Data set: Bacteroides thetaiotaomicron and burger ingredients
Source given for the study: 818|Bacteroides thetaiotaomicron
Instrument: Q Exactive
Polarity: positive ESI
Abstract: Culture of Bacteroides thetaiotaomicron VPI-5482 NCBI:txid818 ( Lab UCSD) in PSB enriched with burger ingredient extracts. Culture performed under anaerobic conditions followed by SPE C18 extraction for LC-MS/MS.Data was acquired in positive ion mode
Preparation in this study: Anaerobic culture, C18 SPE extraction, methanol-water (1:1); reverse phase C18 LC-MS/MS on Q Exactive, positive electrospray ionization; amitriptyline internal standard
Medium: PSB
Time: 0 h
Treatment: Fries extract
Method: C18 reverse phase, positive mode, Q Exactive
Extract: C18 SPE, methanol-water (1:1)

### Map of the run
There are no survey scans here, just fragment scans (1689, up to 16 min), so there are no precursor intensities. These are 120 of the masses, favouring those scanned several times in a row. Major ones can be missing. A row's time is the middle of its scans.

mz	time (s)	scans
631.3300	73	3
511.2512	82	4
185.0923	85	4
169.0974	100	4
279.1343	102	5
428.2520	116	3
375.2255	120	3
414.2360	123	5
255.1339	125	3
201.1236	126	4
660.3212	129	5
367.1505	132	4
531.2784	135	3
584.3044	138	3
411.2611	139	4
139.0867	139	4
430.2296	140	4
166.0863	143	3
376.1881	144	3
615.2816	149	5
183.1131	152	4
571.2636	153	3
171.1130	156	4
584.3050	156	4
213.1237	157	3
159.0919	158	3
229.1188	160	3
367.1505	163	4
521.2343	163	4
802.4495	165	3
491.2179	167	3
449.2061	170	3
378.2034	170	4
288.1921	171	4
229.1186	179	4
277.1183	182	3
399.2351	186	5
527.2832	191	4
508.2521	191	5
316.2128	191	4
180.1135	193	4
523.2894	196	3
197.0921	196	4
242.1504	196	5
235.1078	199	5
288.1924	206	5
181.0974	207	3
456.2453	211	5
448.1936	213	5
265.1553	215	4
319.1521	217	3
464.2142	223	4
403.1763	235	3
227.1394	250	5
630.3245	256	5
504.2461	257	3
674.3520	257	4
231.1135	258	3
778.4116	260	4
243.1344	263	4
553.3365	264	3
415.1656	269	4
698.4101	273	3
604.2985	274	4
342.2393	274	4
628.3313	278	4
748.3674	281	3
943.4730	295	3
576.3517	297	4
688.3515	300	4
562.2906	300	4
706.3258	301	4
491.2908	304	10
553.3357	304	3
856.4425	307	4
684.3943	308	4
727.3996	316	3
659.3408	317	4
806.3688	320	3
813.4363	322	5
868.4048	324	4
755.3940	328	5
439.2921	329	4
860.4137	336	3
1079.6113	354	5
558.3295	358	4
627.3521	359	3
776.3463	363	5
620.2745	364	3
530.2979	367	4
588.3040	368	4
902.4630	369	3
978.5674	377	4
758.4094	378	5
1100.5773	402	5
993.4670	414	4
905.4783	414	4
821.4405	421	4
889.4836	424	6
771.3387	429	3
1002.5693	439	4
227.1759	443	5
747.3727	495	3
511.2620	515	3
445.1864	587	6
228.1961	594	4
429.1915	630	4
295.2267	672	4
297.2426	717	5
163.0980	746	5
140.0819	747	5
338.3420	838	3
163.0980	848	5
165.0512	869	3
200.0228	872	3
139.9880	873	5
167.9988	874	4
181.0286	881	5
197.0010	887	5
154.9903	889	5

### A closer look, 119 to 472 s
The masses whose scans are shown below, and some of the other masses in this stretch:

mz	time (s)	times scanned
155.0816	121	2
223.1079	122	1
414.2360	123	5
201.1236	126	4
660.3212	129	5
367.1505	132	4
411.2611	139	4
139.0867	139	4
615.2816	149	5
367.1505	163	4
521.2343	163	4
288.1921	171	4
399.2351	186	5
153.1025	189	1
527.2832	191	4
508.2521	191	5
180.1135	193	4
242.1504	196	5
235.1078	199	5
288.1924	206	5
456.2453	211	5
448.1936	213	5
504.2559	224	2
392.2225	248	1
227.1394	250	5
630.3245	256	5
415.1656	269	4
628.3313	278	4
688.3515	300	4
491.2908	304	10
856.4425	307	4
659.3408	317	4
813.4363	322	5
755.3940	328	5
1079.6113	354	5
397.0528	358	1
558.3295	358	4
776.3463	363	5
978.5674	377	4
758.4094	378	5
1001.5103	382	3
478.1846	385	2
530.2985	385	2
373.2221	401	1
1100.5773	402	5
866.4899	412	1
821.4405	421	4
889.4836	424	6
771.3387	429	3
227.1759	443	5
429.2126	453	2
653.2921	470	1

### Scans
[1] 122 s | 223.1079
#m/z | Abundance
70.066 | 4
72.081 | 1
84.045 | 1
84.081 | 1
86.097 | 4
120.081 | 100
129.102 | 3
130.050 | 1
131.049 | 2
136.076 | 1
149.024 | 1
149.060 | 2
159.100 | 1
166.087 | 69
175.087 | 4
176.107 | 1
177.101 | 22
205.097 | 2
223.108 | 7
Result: C11H14N2O3, seen as [M+H]+. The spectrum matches Glycyl-L-phenylalanine, NCC(=O)NC(Cc1ccccc1)C(=O)O (MSI level 2).
Fragment ions: 223.108 C11H15N2O3+ (precursor); 205.097 C11H13N2O2+ loss of H2O; 166.087 C9H12NO2+ (piece *NC(Cc1ccccc1)C(=O)O); 149.060 C9H9O2+ (piece *C(Cc1ccccc1)C(=O)O); 131.049 C9H7O+ loss of C2H8N2O2; 120.081 C8H10N+ phenylalanine immonium

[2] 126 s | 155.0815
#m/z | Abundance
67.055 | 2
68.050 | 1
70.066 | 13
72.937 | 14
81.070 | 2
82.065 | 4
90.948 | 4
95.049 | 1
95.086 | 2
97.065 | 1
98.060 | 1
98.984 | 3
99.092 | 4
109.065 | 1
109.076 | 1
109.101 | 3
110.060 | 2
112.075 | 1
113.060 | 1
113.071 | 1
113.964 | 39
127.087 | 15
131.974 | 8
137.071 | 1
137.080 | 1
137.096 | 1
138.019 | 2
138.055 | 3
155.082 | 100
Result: Composition C7H11N2O2+; not identified further.

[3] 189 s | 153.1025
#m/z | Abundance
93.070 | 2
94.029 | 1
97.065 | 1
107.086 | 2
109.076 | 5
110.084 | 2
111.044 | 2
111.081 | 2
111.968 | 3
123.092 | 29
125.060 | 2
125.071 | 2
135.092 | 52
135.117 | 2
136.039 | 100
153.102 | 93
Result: Ion C8H13N2O+, likely [M+H]+ of C8H12N2O; structure open.

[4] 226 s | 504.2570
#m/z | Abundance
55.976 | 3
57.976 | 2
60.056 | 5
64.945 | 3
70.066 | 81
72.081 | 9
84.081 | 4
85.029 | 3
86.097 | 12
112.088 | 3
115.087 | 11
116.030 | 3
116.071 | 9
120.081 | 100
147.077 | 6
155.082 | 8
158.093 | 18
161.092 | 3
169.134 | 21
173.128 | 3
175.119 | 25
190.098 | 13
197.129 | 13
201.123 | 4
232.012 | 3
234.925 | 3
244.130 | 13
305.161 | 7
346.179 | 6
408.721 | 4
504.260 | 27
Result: By mass alone: 169.134 C9H17N2O+, 158.093 C6H12N3O2+, 120.081 C8H10N+, 116.071 C5H10NO2+, 115.087 C5H11N2O+, 86.097 C5H12N+, 72.081 C4H10N+, 70.066 C4H8N+. Possible markers: 120.081 (phenylalanine immonium), 70.066 (proline immonium). Tentative formulas, best first: C22H38N3O10+, score 0.08.

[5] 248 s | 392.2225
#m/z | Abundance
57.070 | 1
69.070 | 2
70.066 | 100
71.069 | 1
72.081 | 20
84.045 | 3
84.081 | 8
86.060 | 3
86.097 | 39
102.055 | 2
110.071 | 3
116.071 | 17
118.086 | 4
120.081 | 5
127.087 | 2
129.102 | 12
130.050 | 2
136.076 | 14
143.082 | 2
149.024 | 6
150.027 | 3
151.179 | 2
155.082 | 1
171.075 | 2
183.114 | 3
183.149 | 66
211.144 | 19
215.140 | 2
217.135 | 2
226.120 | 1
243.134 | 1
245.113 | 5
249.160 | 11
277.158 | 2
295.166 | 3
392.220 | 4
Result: By mass alone: 129.102 C6H13N2O+, 120.081 C8H10N+, 116.071 C5H10NO2+, 86.097 C5H12N+, 84.081 C5H10N+, 72.081 C4H10N+, 70.066 C4H8N+. Possible markers: 86.097 (leucine or isoleucine immonium), 70.066 (proline immonium). Tentative formulas, best first: C17H34N3O5S+, score 0.36.

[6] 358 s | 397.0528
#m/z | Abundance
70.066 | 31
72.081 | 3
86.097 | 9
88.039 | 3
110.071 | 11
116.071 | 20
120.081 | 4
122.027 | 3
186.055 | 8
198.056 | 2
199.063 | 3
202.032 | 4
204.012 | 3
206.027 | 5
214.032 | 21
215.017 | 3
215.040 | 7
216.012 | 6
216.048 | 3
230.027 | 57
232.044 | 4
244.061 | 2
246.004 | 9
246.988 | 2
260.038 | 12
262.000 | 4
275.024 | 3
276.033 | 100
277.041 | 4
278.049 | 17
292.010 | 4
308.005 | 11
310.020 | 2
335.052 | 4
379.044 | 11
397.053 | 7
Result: Tentative composition C16H17N2O6S2+.
Fragment ions: 397.053 C16H17N2O6S2+ (precursor); 379.044 C16H15N2O5S2+ loss of H2O; 308.005 C13H10NO4S2+ loss of C3H7NO2; 278.049 C13H12NO4S+; 276.033 C13H10NO4S+; 262.000 C12H8NO2S2+; 260.038 C13H10NO3S+; 232.044 C12H10NO2S+; 230.027 C12H8NO2S+; 216.012 C11H6NO2S+; 214.032 C12H8NOS+; 206.027 C10H8NO2S+; 202.032 C11H8NOS+; 186.055 C11H8NO2+; 120.081 C8H10N+; 116.071 C5H10NO2+; 70.066 C4H8N+

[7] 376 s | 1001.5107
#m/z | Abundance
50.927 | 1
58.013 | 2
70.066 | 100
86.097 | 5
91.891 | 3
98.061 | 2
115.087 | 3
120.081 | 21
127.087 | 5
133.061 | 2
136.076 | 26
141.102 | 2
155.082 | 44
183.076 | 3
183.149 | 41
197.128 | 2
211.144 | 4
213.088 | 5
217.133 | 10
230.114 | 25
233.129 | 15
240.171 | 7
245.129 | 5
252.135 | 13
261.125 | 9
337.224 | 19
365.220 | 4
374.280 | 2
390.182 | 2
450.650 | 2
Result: [M+H]+ of C50H68N10O12; a weak lead is CCC(C)C(NC(=O)C1CCCN1C(=O)CNC(=O)C1CCCN1C(=O)C(Cc1ccccc1)NC(=O)C1CCCN1C(=O)C(N)Cc1ccc(O)cc1)C(=O)N1CCCC1C(=O)NC(CC(N)=O)C(=O)O or something close to it.
Structure candidates for C50H68N10O12 [M+H]+, most likely first: CCC(C)C(NC(=O)C1CCCN1C(=O)CNC(=O)C1CCCN1C(=O)C(Cc1ccccc1)NC(=O)C1CCCN1C(=O)C(N)Cc1ccc(O)cc1)C(=O)N1CCCC1C(=O)NC(CC(N)=O)C(=O)O: 0.41; not listed: 0.59
Fragment ions: 261.125 C14H17N2O3+; 252.135 C12H18N3O3+; 245.129 C14H17N2O2+; 240.171 C12H22N3O2+; 233.129 C13H17N2O2+; 217.133 C13H17N2O+; 183.149 C10H19N2O+; 155.082 C7H11N2O2+; 136.076 C8H10NO+; 127.087 C6H11N2O+; 120.081 C8H10N+; 86.097 C5H12N+; 70.066 C4H8N+

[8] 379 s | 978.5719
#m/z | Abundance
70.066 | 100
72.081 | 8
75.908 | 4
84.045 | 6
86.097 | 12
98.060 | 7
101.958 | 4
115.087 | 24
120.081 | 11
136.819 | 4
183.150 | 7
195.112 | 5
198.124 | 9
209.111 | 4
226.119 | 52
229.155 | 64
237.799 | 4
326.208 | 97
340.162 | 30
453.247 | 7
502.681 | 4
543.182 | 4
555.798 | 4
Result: By mass alone: 120.081 C8H10N+, 115.087 C5H11N2O+, 86.097 C5H12N+, 84.045 C4H6NO+, 72.081 C4H10N+, 70.066 C4H8N+. Possible markers: 70.066 (proline immonium).

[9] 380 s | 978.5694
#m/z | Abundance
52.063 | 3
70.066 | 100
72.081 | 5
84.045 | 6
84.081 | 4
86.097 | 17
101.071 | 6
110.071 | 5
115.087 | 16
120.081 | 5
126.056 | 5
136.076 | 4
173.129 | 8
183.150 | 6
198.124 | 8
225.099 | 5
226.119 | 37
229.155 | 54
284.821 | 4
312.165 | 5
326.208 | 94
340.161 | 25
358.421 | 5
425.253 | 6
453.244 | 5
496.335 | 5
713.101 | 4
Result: Tentative composition C45H76N11O13+.
Fragment ions: 312.165 C12H26NO8+; 229.155 C11H21N2O3+; 226.119 C10H16N3O3+; 225.099 C9H13N4O3+; 198.124 C9H16N3O2+; 183.150 C10H19N2O+; 173.129 C8H17N2O2+; 126.056 C6H8NO2+; 120.081 C8H10N+; 115.087 C5H11N2O+; 110.071 C5H8N3+; 101.071 C4H9N2O+; 86.097 C5H12N+; 84.045 C4H6NO+; 72.081 C4H10N+; 70.066 C4H8N+

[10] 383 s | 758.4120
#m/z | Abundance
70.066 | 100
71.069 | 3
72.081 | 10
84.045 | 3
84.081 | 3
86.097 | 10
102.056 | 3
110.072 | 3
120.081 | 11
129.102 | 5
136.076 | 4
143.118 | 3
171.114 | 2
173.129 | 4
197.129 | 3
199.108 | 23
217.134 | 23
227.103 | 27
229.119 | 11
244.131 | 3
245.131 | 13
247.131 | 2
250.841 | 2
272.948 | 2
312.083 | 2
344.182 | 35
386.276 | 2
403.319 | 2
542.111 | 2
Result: Composition C37H56N7O10+; not identified further. A better scan would help confirm this.
Fragment ions: 227.103 C10H15N2O4+; 217.134 C13H17N2O+; 199.108 C9H15N2O3+; 136.076 C8H10NO+; 129.102 C6H13N2O+; 120.081 C8H10N+; 86.097 C5H12N+; 72.081 C4H10N+; 70.066 C4H8N+

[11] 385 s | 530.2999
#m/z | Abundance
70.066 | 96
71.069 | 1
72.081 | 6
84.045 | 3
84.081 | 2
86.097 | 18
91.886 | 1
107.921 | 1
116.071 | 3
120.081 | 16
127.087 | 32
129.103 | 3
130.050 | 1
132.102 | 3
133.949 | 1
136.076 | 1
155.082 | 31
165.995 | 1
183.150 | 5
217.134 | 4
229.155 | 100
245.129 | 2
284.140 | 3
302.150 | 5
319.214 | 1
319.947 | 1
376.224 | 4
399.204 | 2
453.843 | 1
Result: [M+H]+ of C27H39N5O6; a weak lead is CCC(C)C(NC(=O)C1CCCN1C(=O)CNC(=O)C1CCCN1C(=O)C(N)Cc1ccccc1)C(=O)O or something close to it.
Structure candidates for C27H39N5O6 [M+H]+, most likely first: CCC(C)C(NC(=O)C1CCCN1C(=O)CNC(=O)C1CCCN1C(=O)C(N)Cc1ccccc1)C(=O)O: 0.40; CC(C)CC(NC(=O)C1CCCN1C(=O)CNC(=O)C1CCCN1C(=O)C(N)Cc1ccccc1)C(=O)O (in silico): 0.04; not listed: 0.56
Fragment ions: 302.150 C16H20N3O3+; 229.155 C11H21N2O3+; 217.134 C13H17N2O+; 183.150 C10H19N2O+; 155.082 C7H11N2O2+; 127.087 C6H11N2O+; 120.081 C8H10N+; 86.097 C5H12N+; 72.081 C4H10N+; 70.066 C4H8N+

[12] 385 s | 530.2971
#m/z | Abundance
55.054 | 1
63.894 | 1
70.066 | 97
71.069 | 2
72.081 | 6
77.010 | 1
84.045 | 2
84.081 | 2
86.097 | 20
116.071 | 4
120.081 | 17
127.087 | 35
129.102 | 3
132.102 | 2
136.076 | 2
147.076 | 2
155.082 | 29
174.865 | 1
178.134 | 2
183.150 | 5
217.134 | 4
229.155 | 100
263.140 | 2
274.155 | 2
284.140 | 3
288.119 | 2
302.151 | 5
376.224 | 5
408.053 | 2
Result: [M+H]+ of C27H39N5O6; a weak lead is CCC(C)C(NC(=O)C1CCCN1C(=O)CNC(=O)C1CCCN1C(=O)C(N)Cc1ccccc1)C(=O)O or something close to it.
Structure candidates for C27H39N5O6 [M+H]+, most likely first: CCC(C)C(NC(=O)C1CCCN1C(=O)CNC(=O)C1CCCN1C(=O)C(N)Cc1ccccc1)C(=O)O: 0.40; CC(C)CC(NC(=O)C1CCCN1C(=O)CNC(=O)C1CCCN1C(=O)C(N)Cc1ccccc1)C(=O)O (in silico): 0.04; not listed: 0.56
Fragment ions: 376.224 C20H30N3O4+; 302.151 C16H20N3O3+; 229.155 C11H21N2O3+; 217.134 C13H17N2O+; 183.150 C10H19N2O+; 155.082 C7H11N2O2+; 127.087 C6H11N2O+; 120.081 C8H10N+; 86.097 C5H12N+; 72.081 C4H10N+; 70.066 C4H8N+

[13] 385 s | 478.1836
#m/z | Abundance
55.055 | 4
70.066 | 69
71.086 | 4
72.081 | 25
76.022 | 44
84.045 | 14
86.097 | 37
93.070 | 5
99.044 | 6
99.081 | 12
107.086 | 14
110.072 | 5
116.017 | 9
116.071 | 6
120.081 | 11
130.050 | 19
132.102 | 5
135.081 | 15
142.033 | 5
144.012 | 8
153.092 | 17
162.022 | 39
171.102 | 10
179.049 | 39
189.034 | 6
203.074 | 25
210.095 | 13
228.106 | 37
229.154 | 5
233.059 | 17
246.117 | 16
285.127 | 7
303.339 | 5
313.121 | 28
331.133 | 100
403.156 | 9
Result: Ion C19H32N3O9S+, likely [M+H]+ of C19H31N3O9S; structure open. A better scan would help confirm this.
Fragment ions: 403.156 C17H27N2O7S+ loss of C2H5NO2; 331.133 C14H23N2O5S+; 313.121 C14H21N2O4S+; 285.127 C13H21N2O3S+; 246.117 C11H20NO3S+; 229.154 C11H21N2O3+; 228.106 C11H18NO2S+; 210.095 C11H16NOS+; 203.074 C9H15O3S+; 171.102 C9H15O3+; 162.022 C5H8NO3S+; 153.092 C9H13O2+; 144.012 C5H6NO2S+; 142.033 C6H8NOS+; 135.081 C9H11O+; 132.102 C6H14NO2+; 130.050 C5H8NO3+; 120.081 C8H10N+; 116.071 C5H10NO2+; 116.017 C4H6NOS+; 110.072 C5H8N3+; 107.086 C8H11+; 99.081 C6H11O+; 99.044 C5H7O2+; 93.070 C7H9+; 86.097 C5H12N+; 84.045 C4H6NO+; 76.022 C2H6NS+; 72.081 C4H10N+; 71.086 C5H11+; 70.066 C4H8N+; 55.055 C4H7+

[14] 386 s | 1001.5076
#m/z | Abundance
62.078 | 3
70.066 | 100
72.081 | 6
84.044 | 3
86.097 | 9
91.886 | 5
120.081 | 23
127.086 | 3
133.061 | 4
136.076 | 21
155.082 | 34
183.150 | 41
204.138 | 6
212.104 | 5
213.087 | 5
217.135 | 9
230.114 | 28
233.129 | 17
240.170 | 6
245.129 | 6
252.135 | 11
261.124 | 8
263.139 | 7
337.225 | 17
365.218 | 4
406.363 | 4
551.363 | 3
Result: [M+H]+ of C50H68N10O12; a weak lead is CCC(C)C(NC(=O)C1CCCN1C(=O)CNC(=O)C1CCCN1C(=O)C(Cc1ccccc1)NC(=O)C1CCCN1C(=O)C(N)Cc1ccc(O)cc1)C(=O)N1CCCC1C(=O)NC(CC(N)=O)C(=O)O or something close to it.
Structure candidates for C50H68N10O12 [M+H]+, most likely first: CCC(C)C(NC(=O)C1CCCN1C(=O)CNC(=O)C1CCCN1C(=O)C(Cc1ccccc1)NC(=O)C1CCCN1C(=O)C(N)Cc1ccc(O)cc1)C(=O)N1CCCC1C(=O)NC(CC(N)=O)C(=O)O: 0.41; not listed: 0.59
Fragment ions: 263.139 C14H19N2O3+; 261.124 C14H17N2O3+; 252.135 C12H18N3O3+; 245.129 C14H17N2O2+; 240.170 C12H22N3O2+; 233.129 C13H17N2O2+; 217.135 C13H17N2O+; 213.087 C9H13N2O4+; 204.138 C13H18NO+; 183.150 C10H19N2O+; 155.082 C7H11N2O2+; 136.076 C8H10NO+; 120.081 C8H10N+; 86.097 C5H12N+; 72.081 C4H10N+; 70.066 C4H8N+

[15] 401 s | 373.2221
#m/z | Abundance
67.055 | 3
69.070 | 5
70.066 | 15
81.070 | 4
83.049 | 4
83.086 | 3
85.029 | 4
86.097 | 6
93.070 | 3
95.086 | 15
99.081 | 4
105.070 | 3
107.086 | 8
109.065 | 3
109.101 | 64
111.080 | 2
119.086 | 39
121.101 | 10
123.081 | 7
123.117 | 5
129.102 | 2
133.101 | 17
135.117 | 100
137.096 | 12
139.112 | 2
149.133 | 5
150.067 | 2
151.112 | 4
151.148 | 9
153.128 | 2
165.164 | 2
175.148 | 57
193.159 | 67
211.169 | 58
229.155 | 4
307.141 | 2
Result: C19H32O7, seen as [M+H]+. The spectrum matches 3,5,5-Trimethyl-4-[3-(beta-D-glucopyranosyloxy)butyl]-2-cyclohexene-1-one, CC1=CC(=O)CC(C)(C)C1CCC(C)OC1OC(CO)C(O)C(O)C1O (MSI level 2). Could also be CC1=C(CCC(C)OC2OC(CO)C(O)C(O)C2O)C(C)(C)CC(=O)C1.
Fragment ions: 211.169 C13H23O2+; 193.159 C13H21O+; 175.148 C13H19+; 165.164 C12H21+; 151.148 C11H19+; 151.112 C10H15O+; 149.133 C11H17+; 137.096 C9H13O+; 135.117 C10H15+; 133.101 C10H13+; 123.117 C9H15+; 123.081 C8H11O+; 121.101 C9H13+; 119.086 C9H11+; 109.101 C8H13+; 109.065 C7H9O+; 107.086 C8H11+; 105.070 C8H9+; 99.081 C6H11O+; 95.086 C7H11+; 85.029 C4H5O2+; 83.049 C5H7O+; 81.070 C6H9+; 69.070 C5H9+

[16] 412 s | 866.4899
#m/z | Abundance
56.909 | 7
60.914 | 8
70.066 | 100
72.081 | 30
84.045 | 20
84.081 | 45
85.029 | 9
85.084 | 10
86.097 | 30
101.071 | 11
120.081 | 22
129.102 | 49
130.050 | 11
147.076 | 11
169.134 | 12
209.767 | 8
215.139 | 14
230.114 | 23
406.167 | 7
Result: By mass alone: 169.134 C9H17N2O+, 147.076 C5H11N2O3+, 130.050 C5H8NO3+, 129.102 C6H13N2O+, 120.081 C8H10N+, 101.071 C4H9N2O+, 86.097 C5H12N+, 85.029 C4H5O2+, 84.081 C5H10N+, 84.045 C4H6NO+, 72.081 C4H10N+, 70.066 C4H8N+. Possible markers: 120.081 (phenylalanine immonium), 86.097 (leucine or isoleucine immonium), 84.081 (lysine or pipecolate immonium).

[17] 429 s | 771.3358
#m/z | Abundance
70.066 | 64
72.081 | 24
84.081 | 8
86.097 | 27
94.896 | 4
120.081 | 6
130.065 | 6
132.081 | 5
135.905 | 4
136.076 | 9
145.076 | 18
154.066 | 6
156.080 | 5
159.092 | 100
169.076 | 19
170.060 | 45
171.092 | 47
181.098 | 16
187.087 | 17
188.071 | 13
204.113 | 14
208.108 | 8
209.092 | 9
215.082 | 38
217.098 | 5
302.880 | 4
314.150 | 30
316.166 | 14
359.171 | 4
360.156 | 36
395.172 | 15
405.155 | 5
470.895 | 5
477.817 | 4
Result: By mass alone: 171.092 C11H11N2+, 159.092 C10H11N2+, 156.080 C11H10N+, 145.076 C9H9N2+, 136.076 C8H10NO+, 130.065 C9H8N+, 120.081 C8H10N+, 86.097 C5H12N+, 84.081 C5H10N+, 72.081 C4H10N+, 70.066 C4H8N+. Possible markers: 159.092 (tryptophan immonium), 86.097 (leucine or isoleucine immonium), 70.066 (proline immonium).

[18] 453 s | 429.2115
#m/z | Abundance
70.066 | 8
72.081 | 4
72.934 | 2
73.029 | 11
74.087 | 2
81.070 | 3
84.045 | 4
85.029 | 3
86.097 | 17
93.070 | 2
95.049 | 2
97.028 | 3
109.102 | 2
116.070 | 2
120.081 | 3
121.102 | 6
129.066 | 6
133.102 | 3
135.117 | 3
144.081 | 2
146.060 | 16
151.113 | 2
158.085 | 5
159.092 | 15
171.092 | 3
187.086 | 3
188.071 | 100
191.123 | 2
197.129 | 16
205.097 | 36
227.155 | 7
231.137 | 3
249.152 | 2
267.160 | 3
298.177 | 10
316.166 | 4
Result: Ion C22H29N4O5+, likely [M+H]+ of C22H28N4O5; structure open.
Structure candidates for C22H28N4O5 [M+H]+, most likely first: CCC(C)C(NC(=O)C1CCC(=O)N1)C(=O)NC(Cc1c[nH]c2ccccc12)C(=O)O (in silico): 0.14; not listed: 0.86
Fragment ions: 316.166 C17H22N3O3+; 298.177 C14H24N3O4+; 227.155 C15H19N2+; 205.097 C11H13N2O2+; 197.129 C10H17N2O2+; 188.071 C11H10NO2+; 159.092 C10H11N2+; 146.060 C9H8NO+; 129.066 C5H9N2O2+; 121.102 C9H13+; 86.097 C5H12N+; 84.045 C4H6NO+; 73.029 C3H5O2+; 72.081 C4H10N+; 70.066 C4H8N+

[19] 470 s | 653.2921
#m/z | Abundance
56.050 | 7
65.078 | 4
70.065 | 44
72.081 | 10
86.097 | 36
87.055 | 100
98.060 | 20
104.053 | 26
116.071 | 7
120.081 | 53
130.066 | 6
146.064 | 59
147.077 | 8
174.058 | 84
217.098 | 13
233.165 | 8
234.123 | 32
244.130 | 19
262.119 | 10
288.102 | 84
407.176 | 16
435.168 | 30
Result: By mass alone: 147.077 C5H11N2O3+, 130.066 C9H8N+, 120.081 C8H10N+, 116.071 C5H10NO2+, 98.060 C5H8NO+, 87.055 C3H7N2O+, 86.097 C5H12N+, 72.081 C4H10N+, 70.065 C4H8N+, 56.050 C3H6N+. Possible markers: 120.081 (phenylalanine immonium), 86.097 (leucine or isoleucine immonium), 70.065 (proline immonium).

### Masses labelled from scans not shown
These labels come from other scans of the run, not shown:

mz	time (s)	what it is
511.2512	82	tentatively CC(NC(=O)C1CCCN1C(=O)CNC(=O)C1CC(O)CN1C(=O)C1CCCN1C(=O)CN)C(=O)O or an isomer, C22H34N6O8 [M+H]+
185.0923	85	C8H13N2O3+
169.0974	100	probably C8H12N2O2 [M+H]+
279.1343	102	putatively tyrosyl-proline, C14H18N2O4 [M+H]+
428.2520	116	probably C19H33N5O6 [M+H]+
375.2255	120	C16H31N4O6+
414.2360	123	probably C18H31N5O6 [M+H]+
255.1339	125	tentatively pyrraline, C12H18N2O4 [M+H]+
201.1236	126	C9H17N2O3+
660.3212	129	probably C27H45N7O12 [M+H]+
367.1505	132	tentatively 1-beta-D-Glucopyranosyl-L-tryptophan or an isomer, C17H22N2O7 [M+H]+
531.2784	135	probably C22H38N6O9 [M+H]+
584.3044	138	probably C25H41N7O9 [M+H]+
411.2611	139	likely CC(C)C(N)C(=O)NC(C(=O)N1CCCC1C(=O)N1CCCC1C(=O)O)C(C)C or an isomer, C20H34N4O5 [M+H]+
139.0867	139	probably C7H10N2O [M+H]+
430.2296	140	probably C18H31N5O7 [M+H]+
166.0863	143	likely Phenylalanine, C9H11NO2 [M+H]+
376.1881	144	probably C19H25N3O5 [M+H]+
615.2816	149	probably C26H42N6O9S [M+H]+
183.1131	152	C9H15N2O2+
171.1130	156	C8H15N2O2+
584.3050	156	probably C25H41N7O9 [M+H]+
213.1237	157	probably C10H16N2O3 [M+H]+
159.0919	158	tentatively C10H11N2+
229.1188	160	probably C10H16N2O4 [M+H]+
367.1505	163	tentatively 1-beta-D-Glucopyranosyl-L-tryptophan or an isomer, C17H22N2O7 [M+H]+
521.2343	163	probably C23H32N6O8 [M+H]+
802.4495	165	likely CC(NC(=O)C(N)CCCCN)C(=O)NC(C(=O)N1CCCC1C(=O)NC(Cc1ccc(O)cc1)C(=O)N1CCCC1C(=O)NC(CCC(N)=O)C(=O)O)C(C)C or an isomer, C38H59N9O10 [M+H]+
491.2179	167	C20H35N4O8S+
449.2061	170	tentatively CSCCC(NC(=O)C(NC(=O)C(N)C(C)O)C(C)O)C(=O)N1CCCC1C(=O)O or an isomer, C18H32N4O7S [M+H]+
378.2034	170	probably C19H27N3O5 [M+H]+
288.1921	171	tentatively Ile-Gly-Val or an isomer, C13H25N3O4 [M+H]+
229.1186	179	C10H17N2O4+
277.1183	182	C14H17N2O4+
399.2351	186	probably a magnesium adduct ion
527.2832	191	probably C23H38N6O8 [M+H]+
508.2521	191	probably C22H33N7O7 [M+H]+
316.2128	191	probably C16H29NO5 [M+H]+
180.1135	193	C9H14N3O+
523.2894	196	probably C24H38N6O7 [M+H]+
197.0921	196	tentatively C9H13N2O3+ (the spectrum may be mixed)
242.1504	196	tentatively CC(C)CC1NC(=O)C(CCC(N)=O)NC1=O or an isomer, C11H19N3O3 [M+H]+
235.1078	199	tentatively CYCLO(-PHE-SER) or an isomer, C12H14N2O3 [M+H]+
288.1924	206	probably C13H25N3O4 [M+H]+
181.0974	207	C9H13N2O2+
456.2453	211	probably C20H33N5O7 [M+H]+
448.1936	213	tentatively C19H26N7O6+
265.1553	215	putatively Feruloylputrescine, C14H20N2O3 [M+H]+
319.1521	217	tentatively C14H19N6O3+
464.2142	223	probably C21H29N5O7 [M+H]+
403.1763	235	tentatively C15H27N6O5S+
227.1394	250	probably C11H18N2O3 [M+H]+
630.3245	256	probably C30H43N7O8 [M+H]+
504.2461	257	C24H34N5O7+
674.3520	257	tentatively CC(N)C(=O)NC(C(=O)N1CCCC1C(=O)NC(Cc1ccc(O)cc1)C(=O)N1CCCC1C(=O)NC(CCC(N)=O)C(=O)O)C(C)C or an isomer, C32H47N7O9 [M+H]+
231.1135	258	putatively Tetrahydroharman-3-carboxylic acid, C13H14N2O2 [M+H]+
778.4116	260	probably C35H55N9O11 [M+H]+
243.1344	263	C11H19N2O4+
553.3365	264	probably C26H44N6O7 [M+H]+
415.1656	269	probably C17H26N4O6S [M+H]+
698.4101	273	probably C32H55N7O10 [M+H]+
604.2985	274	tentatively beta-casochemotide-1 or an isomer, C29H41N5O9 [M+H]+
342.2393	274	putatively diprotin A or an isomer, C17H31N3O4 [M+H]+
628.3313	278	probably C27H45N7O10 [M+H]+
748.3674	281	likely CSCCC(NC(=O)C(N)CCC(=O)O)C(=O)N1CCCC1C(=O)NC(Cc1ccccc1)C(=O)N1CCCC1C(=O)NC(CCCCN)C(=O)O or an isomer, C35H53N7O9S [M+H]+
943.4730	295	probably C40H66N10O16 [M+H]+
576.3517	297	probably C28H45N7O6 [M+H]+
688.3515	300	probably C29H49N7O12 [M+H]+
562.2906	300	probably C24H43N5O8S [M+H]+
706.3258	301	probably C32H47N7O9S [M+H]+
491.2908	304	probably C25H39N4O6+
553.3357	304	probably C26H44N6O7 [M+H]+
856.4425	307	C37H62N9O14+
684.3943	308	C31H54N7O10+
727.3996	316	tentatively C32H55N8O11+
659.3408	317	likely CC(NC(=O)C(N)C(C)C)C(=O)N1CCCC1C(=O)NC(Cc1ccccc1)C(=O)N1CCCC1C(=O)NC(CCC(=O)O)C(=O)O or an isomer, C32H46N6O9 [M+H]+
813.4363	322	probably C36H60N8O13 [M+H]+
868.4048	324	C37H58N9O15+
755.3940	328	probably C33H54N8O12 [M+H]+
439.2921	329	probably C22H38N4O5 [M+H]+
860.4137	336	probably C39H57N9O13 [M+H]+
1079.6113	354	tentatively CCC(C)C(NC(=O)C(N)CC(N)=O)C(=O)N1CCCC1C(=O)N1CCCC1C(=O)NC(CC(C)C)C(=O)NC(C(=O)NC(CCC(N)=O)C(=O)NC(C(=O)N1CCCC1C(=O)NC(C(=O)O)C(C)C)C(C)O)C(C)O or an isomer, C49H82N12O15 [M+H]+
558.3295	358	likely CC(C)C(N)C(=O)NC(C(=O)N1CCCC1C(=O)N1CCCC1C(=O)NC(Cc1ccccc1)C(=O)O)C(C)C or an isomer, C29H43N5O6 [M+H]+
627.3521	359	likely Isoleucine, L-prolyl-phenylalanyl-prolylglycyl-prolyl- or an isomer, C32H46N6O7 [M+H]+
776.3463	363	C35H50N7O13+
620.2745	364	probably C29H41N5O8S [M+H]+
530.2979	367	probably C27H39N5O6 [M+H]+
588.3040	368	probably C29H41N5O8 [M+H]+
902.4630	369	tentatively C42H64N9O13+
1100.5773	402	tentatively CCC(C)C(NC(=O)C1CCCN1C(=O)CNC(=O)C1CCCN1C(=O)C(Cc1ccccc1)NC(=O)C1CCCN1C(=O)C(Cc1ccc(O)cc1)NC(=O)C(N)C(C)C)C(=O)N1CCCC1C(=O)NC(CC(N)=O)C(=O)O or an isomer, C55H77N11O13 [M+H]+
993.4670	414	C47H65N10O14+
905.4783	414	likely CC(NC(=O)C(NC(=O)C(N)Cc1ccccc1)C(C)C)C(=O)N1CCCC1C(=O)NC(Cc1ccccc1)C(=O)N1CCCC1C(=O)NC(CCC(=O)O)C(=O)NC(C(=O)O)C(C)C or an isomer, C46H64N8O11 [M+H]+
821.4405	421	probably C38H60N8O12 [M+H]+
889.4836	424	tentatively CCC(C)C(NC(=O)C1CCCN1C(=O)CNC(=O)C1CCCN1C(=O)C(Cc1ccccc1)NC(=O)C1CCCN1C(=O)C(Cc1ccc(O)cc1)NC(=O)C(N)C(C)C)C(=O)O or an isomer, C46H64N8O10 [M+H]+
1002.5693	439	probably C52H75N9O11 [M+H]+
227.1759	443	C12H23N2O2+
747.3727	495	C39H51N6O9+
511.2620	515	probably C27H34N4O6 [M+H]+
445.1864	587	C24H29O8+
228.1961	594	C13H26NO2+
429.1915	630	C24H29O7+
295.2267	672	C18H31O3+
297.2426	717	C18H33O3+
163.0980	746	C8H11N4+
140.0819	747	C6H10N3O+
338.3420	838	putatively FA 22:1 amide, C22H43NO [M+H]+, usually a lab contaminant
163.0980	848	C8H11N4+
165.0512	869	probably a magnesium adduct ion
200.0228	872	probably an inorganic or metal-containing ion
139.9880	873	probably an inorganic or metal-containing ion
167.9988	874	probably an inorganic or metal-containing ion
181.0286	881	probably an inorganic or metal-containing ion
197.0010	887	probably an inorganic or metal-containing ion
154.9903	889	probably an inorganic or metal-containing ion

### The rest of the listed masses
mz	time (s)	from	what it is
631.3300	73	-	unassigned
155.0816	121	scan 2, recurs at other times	probably C7H11N2O2+ (perhaps background, or a peak's tail)
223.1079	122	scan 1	putatively Glycyl-L-phenylalanine, C11H14N2O3 [M+H]+
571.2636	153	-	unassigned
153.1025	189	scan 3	probably C8H12N2O [M+H]+
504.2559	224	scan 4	unassigned
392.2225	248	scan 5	unassigned
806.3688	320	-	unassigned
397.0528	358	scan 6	tentatively C16H17N2O6S2+
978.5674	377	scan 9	tentatively C45H76N11O13+
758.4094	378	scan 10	probably C37H56N7O10+
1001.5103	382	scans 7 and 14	tentatively CCC(C)C(NC(=O)C1CCCN1C(=O)CNC(=O)C1CCCN1C(=O)C(Cc1ccccc1)NC(=O)C1CCCN1C(=O)C(N)Cc1ccc(O)cc1)C(=O)N1CCCC1C(=O)NC(CC(N)=O)C(=O)O or an isomer, C50H68N10O12 [M+H]+
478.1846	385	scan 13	probably C19H31N3O9S [M+H]+
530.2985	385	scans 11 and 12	tentatively CCC(C)C(NC(=O)C1CCCN1C(=O)CNC(=O)C1CCCN1C(=O)C(N)Cc1ccccc1)C(=O)O or an isomer, C27H39N5O6 [M+H]+
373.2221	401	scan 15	putatively 3,5,5-Trimethyl-4-[3-(beta-D-glucopyranosyloxy)butyl]-2-cyclohexene-1-one or an isomer, C19H32O7 [M+H]+
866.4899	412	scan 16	unassigned
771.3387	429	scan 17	unassigned
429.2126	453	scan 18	probably C22H28N4O5 [M+H]+
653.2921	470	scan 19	unassigned